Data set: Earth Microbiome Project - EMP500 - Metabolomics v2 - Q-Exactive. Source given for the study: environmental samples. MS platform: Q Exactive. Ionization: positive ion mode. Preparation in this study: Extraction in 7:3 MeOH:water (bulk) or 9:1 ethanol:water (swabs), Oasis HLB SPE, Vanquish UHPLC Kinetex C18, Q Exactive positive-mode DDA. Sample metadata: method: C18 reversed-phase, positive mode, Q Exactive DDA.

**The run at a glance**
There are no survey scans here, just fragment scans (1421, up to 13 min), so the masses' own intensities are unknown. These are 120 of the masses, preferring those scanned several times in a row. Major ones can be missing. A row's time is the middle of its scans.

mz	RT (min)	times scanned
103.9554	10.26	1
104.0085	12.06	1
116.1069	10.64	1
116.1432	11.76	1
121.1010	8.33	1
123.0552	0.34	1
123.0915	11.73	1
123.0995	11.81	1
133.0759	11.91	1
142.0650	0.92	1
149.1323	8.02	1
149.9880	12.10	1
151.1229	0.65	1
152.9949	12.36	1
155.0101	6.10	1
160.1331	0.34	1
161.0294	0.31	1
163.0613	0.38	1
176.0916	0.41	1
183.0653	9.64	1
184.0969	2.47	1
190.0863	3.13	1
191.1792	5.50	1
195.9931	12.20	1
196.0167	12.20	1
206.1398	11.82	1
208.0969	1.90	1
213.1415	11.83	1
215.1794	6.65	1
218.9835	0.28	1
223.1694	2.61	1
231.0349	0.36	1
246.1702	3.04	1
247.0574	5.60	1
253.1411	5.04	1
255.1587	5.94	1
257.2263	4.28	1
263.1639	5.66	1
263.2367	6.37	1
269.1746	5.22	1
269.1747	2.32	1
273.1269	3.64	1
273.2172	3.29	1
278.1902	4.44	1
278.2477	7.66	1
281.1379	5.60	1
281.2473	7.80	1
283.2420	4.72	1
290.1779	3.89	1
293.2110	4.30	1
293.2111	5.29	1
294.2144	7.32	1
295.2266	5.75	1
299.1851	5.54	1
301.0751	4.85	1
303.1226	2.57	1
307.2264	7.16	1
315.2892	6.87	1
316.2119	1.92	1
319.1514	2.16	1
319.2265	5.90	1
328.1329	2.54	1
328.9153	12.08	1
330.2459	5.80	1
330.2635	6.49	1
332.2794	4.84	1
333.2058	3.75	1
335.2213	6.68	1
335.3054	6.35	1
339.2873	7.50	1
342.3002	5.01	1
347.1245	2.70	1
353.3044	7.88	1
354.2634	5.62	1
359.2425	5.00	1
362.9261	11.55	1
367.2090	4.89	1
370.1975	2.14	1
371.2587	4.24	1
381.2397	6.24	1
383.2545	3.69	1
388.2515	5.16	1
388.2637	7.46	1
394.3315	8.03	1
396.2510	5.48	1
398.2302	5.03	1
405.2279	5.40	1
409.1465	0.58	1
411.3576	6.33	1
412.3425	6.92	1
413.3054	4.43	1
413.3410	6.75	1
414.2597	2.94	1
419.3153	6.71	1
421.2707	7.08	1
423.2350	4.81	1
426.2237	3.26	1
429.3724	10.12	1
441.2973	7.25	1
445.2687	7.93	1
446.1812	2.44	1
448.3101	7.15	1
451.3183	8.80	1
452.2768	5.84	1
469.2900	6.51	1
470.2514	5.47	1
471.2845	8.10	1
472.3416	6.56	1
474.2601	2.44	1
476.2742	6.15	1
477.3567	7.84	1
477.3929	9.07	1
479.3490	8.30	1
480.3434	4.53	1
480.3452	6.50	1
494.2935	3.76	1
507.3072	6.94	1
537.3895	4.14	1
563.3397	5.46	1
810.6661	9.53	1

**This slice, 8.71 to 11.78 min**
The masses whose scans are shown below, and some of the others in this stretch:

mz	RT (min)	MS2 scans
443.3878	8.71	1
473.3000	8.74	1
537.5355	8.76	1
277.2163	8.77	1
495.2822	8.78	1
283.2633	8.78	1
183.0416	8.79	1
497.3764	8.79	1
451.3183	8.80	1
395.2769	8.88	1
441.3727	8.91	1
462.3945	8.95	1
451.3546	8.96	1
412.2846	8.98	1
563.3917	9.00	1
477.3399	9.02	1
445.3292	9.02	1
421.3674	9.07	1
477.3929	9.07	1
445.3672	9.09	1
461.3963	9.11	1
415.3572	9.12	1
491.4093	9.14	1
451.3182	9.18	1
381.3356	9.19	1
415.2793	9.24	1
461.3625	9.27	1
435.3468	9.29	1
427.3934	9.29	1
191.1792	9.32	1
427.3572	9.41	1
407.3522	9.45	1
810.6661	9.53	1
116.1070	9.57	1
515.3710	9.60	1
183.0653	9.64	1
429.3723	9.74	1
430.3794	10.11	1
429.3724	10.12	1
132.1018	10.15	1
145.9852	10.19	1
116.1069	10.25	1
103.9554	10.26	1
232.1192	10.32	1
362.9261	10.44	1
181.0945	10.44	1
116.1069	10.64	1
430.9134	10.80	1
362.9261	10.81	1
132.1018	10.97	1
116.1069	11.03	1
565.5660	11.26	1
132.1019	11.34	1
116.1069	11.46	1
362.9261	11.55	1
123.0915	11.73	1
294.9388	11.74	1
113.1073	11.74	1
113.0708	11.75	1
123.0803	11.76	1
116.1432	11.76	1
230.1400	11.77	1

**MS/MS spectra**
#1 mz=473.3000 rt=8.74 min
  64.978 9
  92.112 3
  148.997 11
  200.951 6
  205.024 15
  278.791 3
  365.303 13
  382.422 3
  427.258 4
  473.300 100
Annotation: Ion C23H47NaO6P+, likely [M+Na]+ of C23H47O6P; structure open.
Peak formulas, by exact mass:
473.300 C23H47NaO6P+ precursor
427.258 C21H41NaO5P+
365.303 C21H42NaO3+
205.024 C5H11NaO5P+
148.997 C2H7NaO4P+

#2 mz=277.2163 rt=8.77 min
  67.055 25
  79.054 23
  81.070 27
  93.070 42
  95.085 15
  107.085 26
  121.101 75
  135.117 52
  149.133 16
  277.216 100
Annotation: Composition C18H29O2+; not identified further.
Peak formulas, by exact mass:
277.216 C18H29O2+ precursor
149.133 C11H17+
135.117 C10H15+
121.101 C9H13+
107.085 C8H11+
95.085 C7H11+
93.070 C7H9+
81.070 C6H9+
79.054 C6H7+
67.055 C5H7+

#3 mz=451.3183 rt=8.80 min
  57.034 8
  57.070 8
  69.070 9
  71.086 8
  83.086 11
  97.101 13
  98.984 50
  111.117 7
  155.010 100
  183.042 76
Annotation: Comes out with scan 1, and together they fit one molecule, C23H47O6P, as [M+Na]+ there and [M+H]+ here. Likely the lipid LPA O-20:1 (C23H47O6P, [M+H]+).
Peak formulas, by exact mass:
183.042 C5H12O5P+
155.010 C3H8O5P+
111.117 C8H15+
98.984 H4O4P+
97.101 C7H13+
83.086 C6H11+
71.086 C5H11+
69.070 C5H9+
57.070 C4H9+
57.034 C3H5O+

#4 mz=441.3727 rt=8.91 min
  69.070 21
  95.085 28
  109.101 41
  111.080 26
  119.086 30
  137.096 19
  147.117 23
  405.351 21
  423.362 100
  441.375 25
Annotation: Composition C30H49O2+; not identified further.
Peak formulas, by exact mass:
441.375 C30H49O2+ precursor
423.362 C30H47O+
405.351 C30H45+
147.117 C11H15+
137.096 C9H13O+
119.086 C9H11+
111.080 C7H11O+
109.101 C8H13+
95.085 C7H11+
69.070 C5H9+

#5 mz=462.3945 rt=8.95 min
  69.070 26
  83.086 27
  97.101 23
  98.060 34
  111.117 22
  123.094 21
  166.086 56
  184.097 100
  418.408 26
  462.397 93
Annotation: Formula candidates: C29H52NO3+ 0.72. If right, neutral C29H51NO3, [M+H]+. Assuming C29H52NO3+: fragment formulas: 184.097 C9H14NO3+, 166.086 C9H12NO2+, 111.117 C8H15+, 98.060 C5H8NO+, 97.101 C7H13+, 83.086 C6H11+, 69.070 C5H9+.

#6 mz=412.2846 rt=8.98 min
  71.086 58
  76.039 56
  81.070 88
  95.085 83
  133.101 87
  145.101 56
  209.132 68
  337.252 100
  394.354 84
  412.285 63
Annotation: Losses from the precursor: C2H5NO2 to 337.252. Formula candidates: C26H38NO3+ 0.88. Assuming C26H38NO3+: assigned product ions: 337.252 C24H33O+, 209.132 C16H17+, 145.101 C11H13+, 133.101 C10H13+, 95.085 C7H11+, 81.070 C6H9+, 76.039 C2H6NO2+, 71.086 C5H11+. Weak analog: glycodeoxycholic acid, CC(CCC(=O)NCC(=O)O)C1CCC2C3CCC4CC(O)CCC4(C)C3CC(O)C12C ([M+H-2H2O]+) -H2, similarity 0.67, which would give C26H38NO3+.

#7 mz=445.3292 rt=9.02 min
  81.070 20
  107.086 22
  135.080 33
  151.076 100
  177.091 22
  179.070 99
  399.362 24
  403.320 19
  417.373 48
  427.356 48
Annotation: Losses from the precursor: C2H2O to 403.320. Fragments with one fitting formula: 151.076 C9H11O2+, 135.080 C9H11O+, 107.086 C8H11+, 81.070 C6H9+.

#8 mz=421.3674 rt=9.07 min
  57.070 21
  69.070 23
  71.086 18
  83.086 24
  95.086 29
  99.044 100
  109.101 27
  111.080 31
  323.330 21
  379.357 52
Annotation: Composition C27H49O3+; not identified further.
Peak formulas, by exact mass:
379.357 C25H47O2+
323.330 C22H43O+
111.080 C7H11O+
109.101 C8H13+
99.044 C5H7O2+
95.086 C7H11+
83.086 C6H11+
71.086 C5H11+
69.070 C5H9+
57.070 C4H9+

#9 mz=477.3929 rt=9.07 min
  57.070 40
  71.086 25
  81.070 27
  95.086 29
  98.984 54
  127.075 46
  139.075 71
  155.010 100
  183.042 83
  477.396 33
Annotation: Composition C30H53O4+; not identified further.
Peak formulas, by exact mass:
477.396 C30H53O4+ precursor
139.075 C8H11O2+
127.075 C7H11O2+
95.086 C7H11+
81.070 C6H9+
71.086 C5H11+
57.070 C4H9+

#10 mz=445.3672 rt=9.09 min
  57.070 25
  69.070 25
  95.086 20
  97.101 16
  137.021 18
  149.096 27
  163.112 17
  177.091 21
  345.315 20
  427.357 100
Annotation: Composition C29H49O3+; not identified further.
Peak formulas, by exact mass:
427.357 C29H47O2+
345.315 C24H41O+
177.091 C11H13O2+
163.112 C11H15O+
149.096 C10H13O+
97.101 C7H13+
95.086 C7H11+
69.070 C5H9+
57.070 C4H9+

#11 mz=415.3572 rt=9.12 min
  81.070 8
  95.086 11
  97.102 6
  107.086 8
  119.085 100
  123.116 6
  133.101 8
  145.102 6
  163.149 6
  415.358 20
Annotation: Composition C28H47O2+; not identified further.
Peak formulas, by exact mass:
415.358 C28H47O2+ precursor
163.149 C12H19+
145.102 C11H13+
133.101 C10H13+
123.116 C9H15+
119.085 C9H11+
107.086 C8H11+
97.102 C7H13+
95.086 C7H11+
81.070 C6H9+

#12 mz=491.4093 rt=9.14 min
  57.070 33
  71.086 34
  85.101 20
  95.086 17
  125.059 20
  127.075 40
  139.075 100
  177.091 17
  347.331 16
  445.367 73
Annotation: Composition C31H55O4+; not identified further.
Peak formulas, by exact mass:
445.367 C29H49O3+
347.331 C24H43O+
177.091 C11H13O2+
139.075 C8H11O2+
127.075 C7H11O2+
125.059 C7H9O2+
95.086 C7H11+
85.101 C6H13+
71.086 C5H11+
57.070 C4H9+

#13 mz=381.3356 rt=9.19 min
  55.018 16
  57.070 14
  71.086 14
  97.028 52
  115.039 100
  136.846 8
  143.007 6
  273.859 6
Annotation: The ion is best explained as C24H45O3+.
Peak formulas, by exact mass:
115.039 C5H7O3+
97.028 C5H5O2+
71.086 C5H11+
57.070 C4H9+
55.018 C3H3O+

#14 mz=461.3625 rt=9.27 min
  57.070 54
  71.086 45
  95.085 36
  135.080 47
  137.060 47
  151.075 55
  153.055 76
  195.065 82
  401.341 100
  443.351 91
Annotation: Composition C29H49O4+; not identified further.
Peak formulas, by exact mass:
443.351 C29H47O3+
401.341 C27H45O2+
195.065 C10H11O4+
153.055 C8H9O3+
151.075 C9H11O2+
137.060 C8H9O2+
135.080 C9H11O+
95.085 C7H11+
71.086 C5H11+
57.070 C4H9+

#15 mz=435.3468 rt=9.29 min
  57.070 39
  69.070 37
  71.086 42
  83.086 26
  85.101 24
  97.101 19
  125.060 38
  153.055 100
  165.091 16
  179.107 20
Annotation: Composition C27H47O4+; not identified further.
Peak formulas, by exact mass:
179.107 C11H15O2+
165.091 C10H13O2+
153.055 C8H9O3+
125.060 C7H9O2+
97.101 C7H13+
85.101 C6H13+
83.086 C6H11+
71.086 C5H11+
69.070 C5H9+
57.070 C4H9+

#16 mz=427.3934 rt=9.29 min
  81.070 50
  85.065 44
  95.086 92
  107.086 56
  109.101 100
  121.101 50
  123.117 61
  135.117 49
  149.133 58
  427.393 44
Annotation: Ion C30H51O+, likely [M+H]+ of C30H50O; structure open.
Peak formulas, by exact mass:
427.393 C30H51O+ precursor
149.133 C11H17+
135.117 C10H15+
123.117 C9H15+
121.101 C9H13+
109.101 C8H13+
107.086 C8H11+
95.086 C7H11+
85.065 C5H9O+
81.070 C6H9+
Chance of each structure for C30H50O [M+H]+:
Friedelin, CC1C(=O)CCC2C1(C)CCC1C2(C)CCC2(C)C3CC(C)(C)CCC3(C)CCC12C, p=0.48
Germanicol, CC1(C)C=C2C3CCC4C5(C)CCC(O)C(C)(C)C5CCC4(C)C3(C)CCC2(C)CC1, p=0.08
CC1C(=O)CCC2C1(C)CCC1(C)C3(C)CCC4(C)CCC(C)(C)CC4C3CCC21C, p=0.05
CC1CC(C)(C)CC2C1CCC1(C)C3CCC4(C)C(C)C(=O)CCC4C3(C)CCC21C, p=0.03
not listed, p=0.36

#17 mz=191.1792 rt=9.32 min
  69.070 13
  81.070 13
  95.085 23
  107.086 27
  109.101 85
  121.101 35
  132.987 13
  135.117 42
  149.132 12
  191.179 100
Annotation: Composition C14H23+; not identified further.
Peak formulas, by exact mass:
191.179 C14H23+ precursor
149.132 C11H17+
135.117 C10H15+
121.101 C9H13+
109.101 C8H13+
107.086 C8H11+
95.085 C7H11+
81.070 C6H9+
69.070 C5H9+

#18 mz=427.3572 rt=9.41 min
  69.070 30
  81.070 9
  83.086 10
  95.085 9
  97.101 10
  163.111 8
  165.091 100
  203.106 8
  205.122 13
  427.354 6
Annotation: Composition C29H47O2+; not identified further.
Peak formulas, by exact mass:
427.354 C29H47O2+ precursor
205.122 C13H17O2+
203.106 C13H15O2+
165.091 C10H13O2+
163.111 C11H15O+
97.101 C7H13+
95.085 C7H11+
83.086 C6H11+
81.070 C6H9+
69.070 C5H9+

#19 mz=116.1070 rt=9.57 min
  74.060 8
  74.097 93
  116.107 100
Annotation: Composition C6H14NO+; not identified further.
Peak formulas, by exact mass:
116.107 C6H14NO+ precursor
74.097 C4H12N+
74.060 C3H8NO+

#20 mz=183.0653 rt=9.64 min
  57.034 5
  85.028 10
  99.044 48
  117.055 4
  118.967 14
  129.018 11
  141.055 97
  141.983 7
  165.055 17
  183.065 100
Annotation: Ion C9H11O4+, likely [M+H]+ of C9H10O4; structure open.
Peak formulas, by exact mass:
183.065 C9H11O4+ precursor
165.055 C9H9O3+
141.055 C7H9O3+
129.018 C5H5O4+
117.055 C5H9O3+
99.044 C5H7O2+
85.028 C4H5O2+
57.034 C3H5O+
Chance of each structure for C9H10O4 [M+H]+:
3-acetyl-4-hydroxy-5,6-dimethylpyran-2-one, CC(=O)c1c(O)c(C)c(C)oc1=O, p=0.13
3-acetyl-6-ethyl-4-hydroxypyran-2-one, CCc1cc(O)c(C(C)=O)c(=O)o1 (in silico), p=0.06
not listed, p=0.81

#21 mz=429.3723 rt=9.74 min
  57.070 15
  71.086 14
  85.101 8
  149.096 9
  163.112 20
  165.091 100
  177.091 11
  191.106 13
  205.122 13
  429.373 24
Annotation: Composition C29H49O2+; not identified further. Class: Prenol lipids.
Peak formulas, by exact mass:
429.373 C29H49O2+ precursor
205.122 C13H17O2+
191.106 C12H15O2+
177.091 C11H13O2+
165.091 C10H13O2+
163.112 C11H15O+
149.096 C10H13O+
85.101 C6H13+
71.086 C5H11+
57.070 C4H9+
Chance of each structure:
Cc1c(C)c2c(c(C)c1O)C=CC(C)(CCCC(C)CCCC(C)CCCC(C)C)O2 as [M+H]+, p=0.12
Tocopherylquinone, CC1=C(C)C(=O)C(CCC(C)(O)CCCC(C)CCCC(C)CCCC(C)C)=C(C)C1=O as [M+H-H2O]+, p=0.09
Cc1c(C)c2c(c(C)c1O)CCC(C)(CCCC(C)CCCC(C)CCCC(C)(C)O)O2 as [M+H-H2O]+, p=0.04
13-hydroxy-alpha-tocopherol, Cc1c(C)c2c(c(C)c1O)CCC(C)(CCCC(C)CCCC(C)CCCC(C)CO)O2 as [M+H-H2O]+, p=0.03
not listed, p=0.72

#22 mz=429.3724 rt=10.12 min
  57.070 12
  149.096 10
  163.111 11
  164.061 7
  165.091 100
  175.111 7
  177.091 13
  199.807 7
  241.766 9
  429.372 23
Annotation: Best ion formula, uncertain: C29H49O2+.
Peak formulas, by exact mass:
429.372 C29H49O2+ precursor
177.091 C11H13O2+
175.111 C12H15O+
165.091 C10H13O2+
163.111 C11H15O+
149.096 C10H13O+
57.070 C4H9+
Chance of each structure:
Cc1c(C)c2c(c(C)c1O)CCC(C)(C=CCC(C)CCCC(C)CCCC(C)C)O2 as [M+H]+, p=0.20
13-hydroxy-alpha-tocopherol, Cc1c(C)c2c(c(C)c1O)CCC(C)(CCCC(C)CCCC(C)CCCC(C)CO)O2 as [M+H-H2O]+, p=0.04
Cc1c(C)c2c(c(C)c1O)CCC(C)(CCCC(C)CCCC(C)CCCC(C)(C)O)O2 as [M+H-H2O]+, p=0.03
Cc1c(C)c2c(c(C)c1O)CCC(C)(CCCC(C)CCCC(C)CCC1CC1C)O2 as [M+H]+, p=0.03
not listed, p=0.70

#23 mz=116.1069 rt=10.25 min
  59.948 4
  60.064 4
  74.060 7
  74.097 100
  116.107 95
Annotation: Composition C6H14NO+; not identified further. Class: Carboxylic acids and derivatives.
Peak formulas, by exact mass:
116.107 C6H14NO+ precursor
74.097 C4H12N+
74.060 C3H8NO+

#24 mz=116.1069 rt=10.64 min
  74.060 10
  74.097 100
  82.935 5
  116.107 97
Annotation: Composition C6H14NO+; not identified further.
Peak formulas, by exact mass:
116.107 C6H14NO+ precursor
74.097 C4H12N+
74.060 C3H8NO+

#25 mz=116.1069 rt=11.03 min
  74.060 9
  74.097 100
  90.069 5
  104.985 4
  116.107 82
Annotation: Composition C6H14NO+; not identified further. Class: Carboxylic acids and derivatives.
Peak formulas, by exact mass:
116.107 C6H14NO+ precursor
74.097 C4H12N+
74.060 C3H8NO+

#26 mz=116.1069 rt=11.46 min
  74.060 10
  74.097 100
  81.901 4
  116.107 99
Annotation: Composition C6H14NO+; not identified further.
Peak formulas, by exact mass:
116.107 C6H14NO+ precursor
74.097 C4H12N+
74.060 C3H8NO+

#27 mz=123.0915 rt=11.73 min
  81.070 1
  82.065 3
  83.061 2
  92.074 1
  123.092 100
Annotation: Composition C7H11N2+; not identified further.
Peak formulas, by exact mass:
123.092 C7H11N2+ precursor
83.061 C4H7N2+
82.065 C5H8N+
81.070 C6H9+

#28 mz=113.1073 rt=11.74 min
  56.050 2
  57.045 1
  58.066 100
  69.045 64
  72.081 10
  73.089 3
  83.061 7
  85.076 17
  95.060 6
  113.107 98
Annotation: Ion C6H13N2+, likely [M+H]+ of C6H12N2; structure open.
Peak formulas, by exact mass:
113.107 C6H13N2+ precursor
85.076 C4H9N2+
83.061 C4H7N2+
72.081 C4H10N+
69.045 C3H5N2+
58.066 C3H8N+
Chance of each structure for C6H13N2 [M]+:
cyanomethyl-ethyl-dimethylazanium, CC[N+](C)(C)CC#N, p=0.15
not listed, p=0.85

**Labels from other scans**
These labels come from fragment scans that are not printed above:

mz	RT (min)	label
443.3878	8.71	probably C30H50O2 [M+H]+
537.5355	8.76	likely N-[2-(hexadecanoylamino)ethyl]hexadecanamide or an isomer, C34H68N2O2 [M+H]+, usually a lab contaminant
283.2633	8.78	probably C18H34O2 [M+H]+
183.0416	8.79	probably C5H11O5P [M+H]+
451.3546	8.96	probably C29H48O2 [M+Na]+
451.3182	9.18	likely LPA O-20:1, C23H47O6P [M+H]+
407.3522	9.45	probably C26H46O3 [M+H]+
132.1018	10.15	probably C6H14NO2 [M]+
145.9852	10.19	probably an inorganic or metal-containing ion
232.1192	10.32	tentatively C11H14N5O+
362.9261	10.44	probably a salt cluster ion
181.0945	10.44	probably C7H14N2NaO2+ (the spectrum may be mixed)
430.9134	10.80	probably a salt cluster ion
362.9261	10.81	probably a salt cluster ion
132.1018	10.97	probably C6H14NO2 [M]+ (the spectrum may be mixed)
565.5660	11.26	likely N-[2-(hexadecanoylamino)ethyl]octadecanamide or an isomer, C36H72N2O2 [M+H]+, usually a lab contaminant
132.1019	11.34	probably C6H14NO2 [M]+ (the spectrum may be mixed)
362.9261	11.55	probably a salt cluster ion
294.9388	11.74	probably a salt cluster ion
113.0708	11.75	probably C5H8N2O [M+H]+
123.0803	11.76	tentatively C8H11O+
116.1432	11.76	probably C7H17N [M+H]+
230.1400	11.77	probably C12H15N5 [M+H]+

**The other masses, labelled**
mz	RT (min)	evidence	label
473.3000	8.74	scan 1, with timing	probably [M+Na]+ of the molecule that gives 451.3183 (likely LPA O-20:1)
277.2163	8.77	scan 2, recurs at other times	C18H29O2+ (perhaps background, or a peak's tail)
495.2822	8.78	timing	probably [M+2Na-H]+ of the molecule that gives 451.3183 (likely LPA O-20:1)
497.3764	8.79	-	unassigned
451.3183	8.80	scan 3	likely LPA O-20:1, C23H47O6P [M+H]+
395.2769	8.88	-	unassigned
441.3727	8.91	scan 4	C30H49O2+
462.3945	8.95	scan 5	unassigned
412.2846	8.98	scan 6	unassigned
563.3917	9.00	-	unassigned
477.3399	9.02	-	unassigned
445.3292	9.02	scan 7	unassigned
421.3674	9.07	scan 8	C27H49O3+
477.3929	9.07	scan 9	C30H53O4+
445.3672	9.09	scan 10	C29H49O3+
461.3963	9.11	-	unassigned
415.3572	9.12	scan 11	C28H47O2+
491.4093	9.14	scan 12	C31H55O4+
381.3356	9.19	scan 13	C24H45O3+
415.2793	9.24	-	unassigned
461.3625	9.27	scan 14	C29H49O4+
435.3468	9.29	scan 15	C27H47O4+
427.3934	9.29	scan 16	probably C30H50O [M+H]+
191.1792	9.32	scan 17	C14H23+
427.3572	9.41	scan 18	C29H47O2+
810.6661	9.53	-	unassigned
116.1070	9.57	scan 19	C6H14NO+
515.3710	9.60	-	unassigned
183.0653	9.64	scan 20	probably C9H10O4 [M+H]+
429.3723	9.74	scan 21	C29H49O2+
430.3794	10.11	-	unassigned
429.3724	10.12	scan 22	tentatively C29H49O2+
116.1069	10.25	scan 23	C6H14NO+
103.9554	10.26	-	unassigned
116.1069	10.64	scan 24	C6H14NO+
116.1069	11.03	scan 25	C6H14NO+
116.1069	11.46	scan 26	C6H14NO+
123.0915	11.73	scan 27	C7H11N2+
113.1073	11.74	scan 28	probably C6H12N2 [M+H]+

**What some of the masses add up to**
- At 8.80 min, 3 masses probably come from one molecule, likely LPA O-20:1 (C23H47O6P): 451.3183 [M+H]+, 473.3000 [M+Na]+ and 495.2822 [M+2Na-H]+.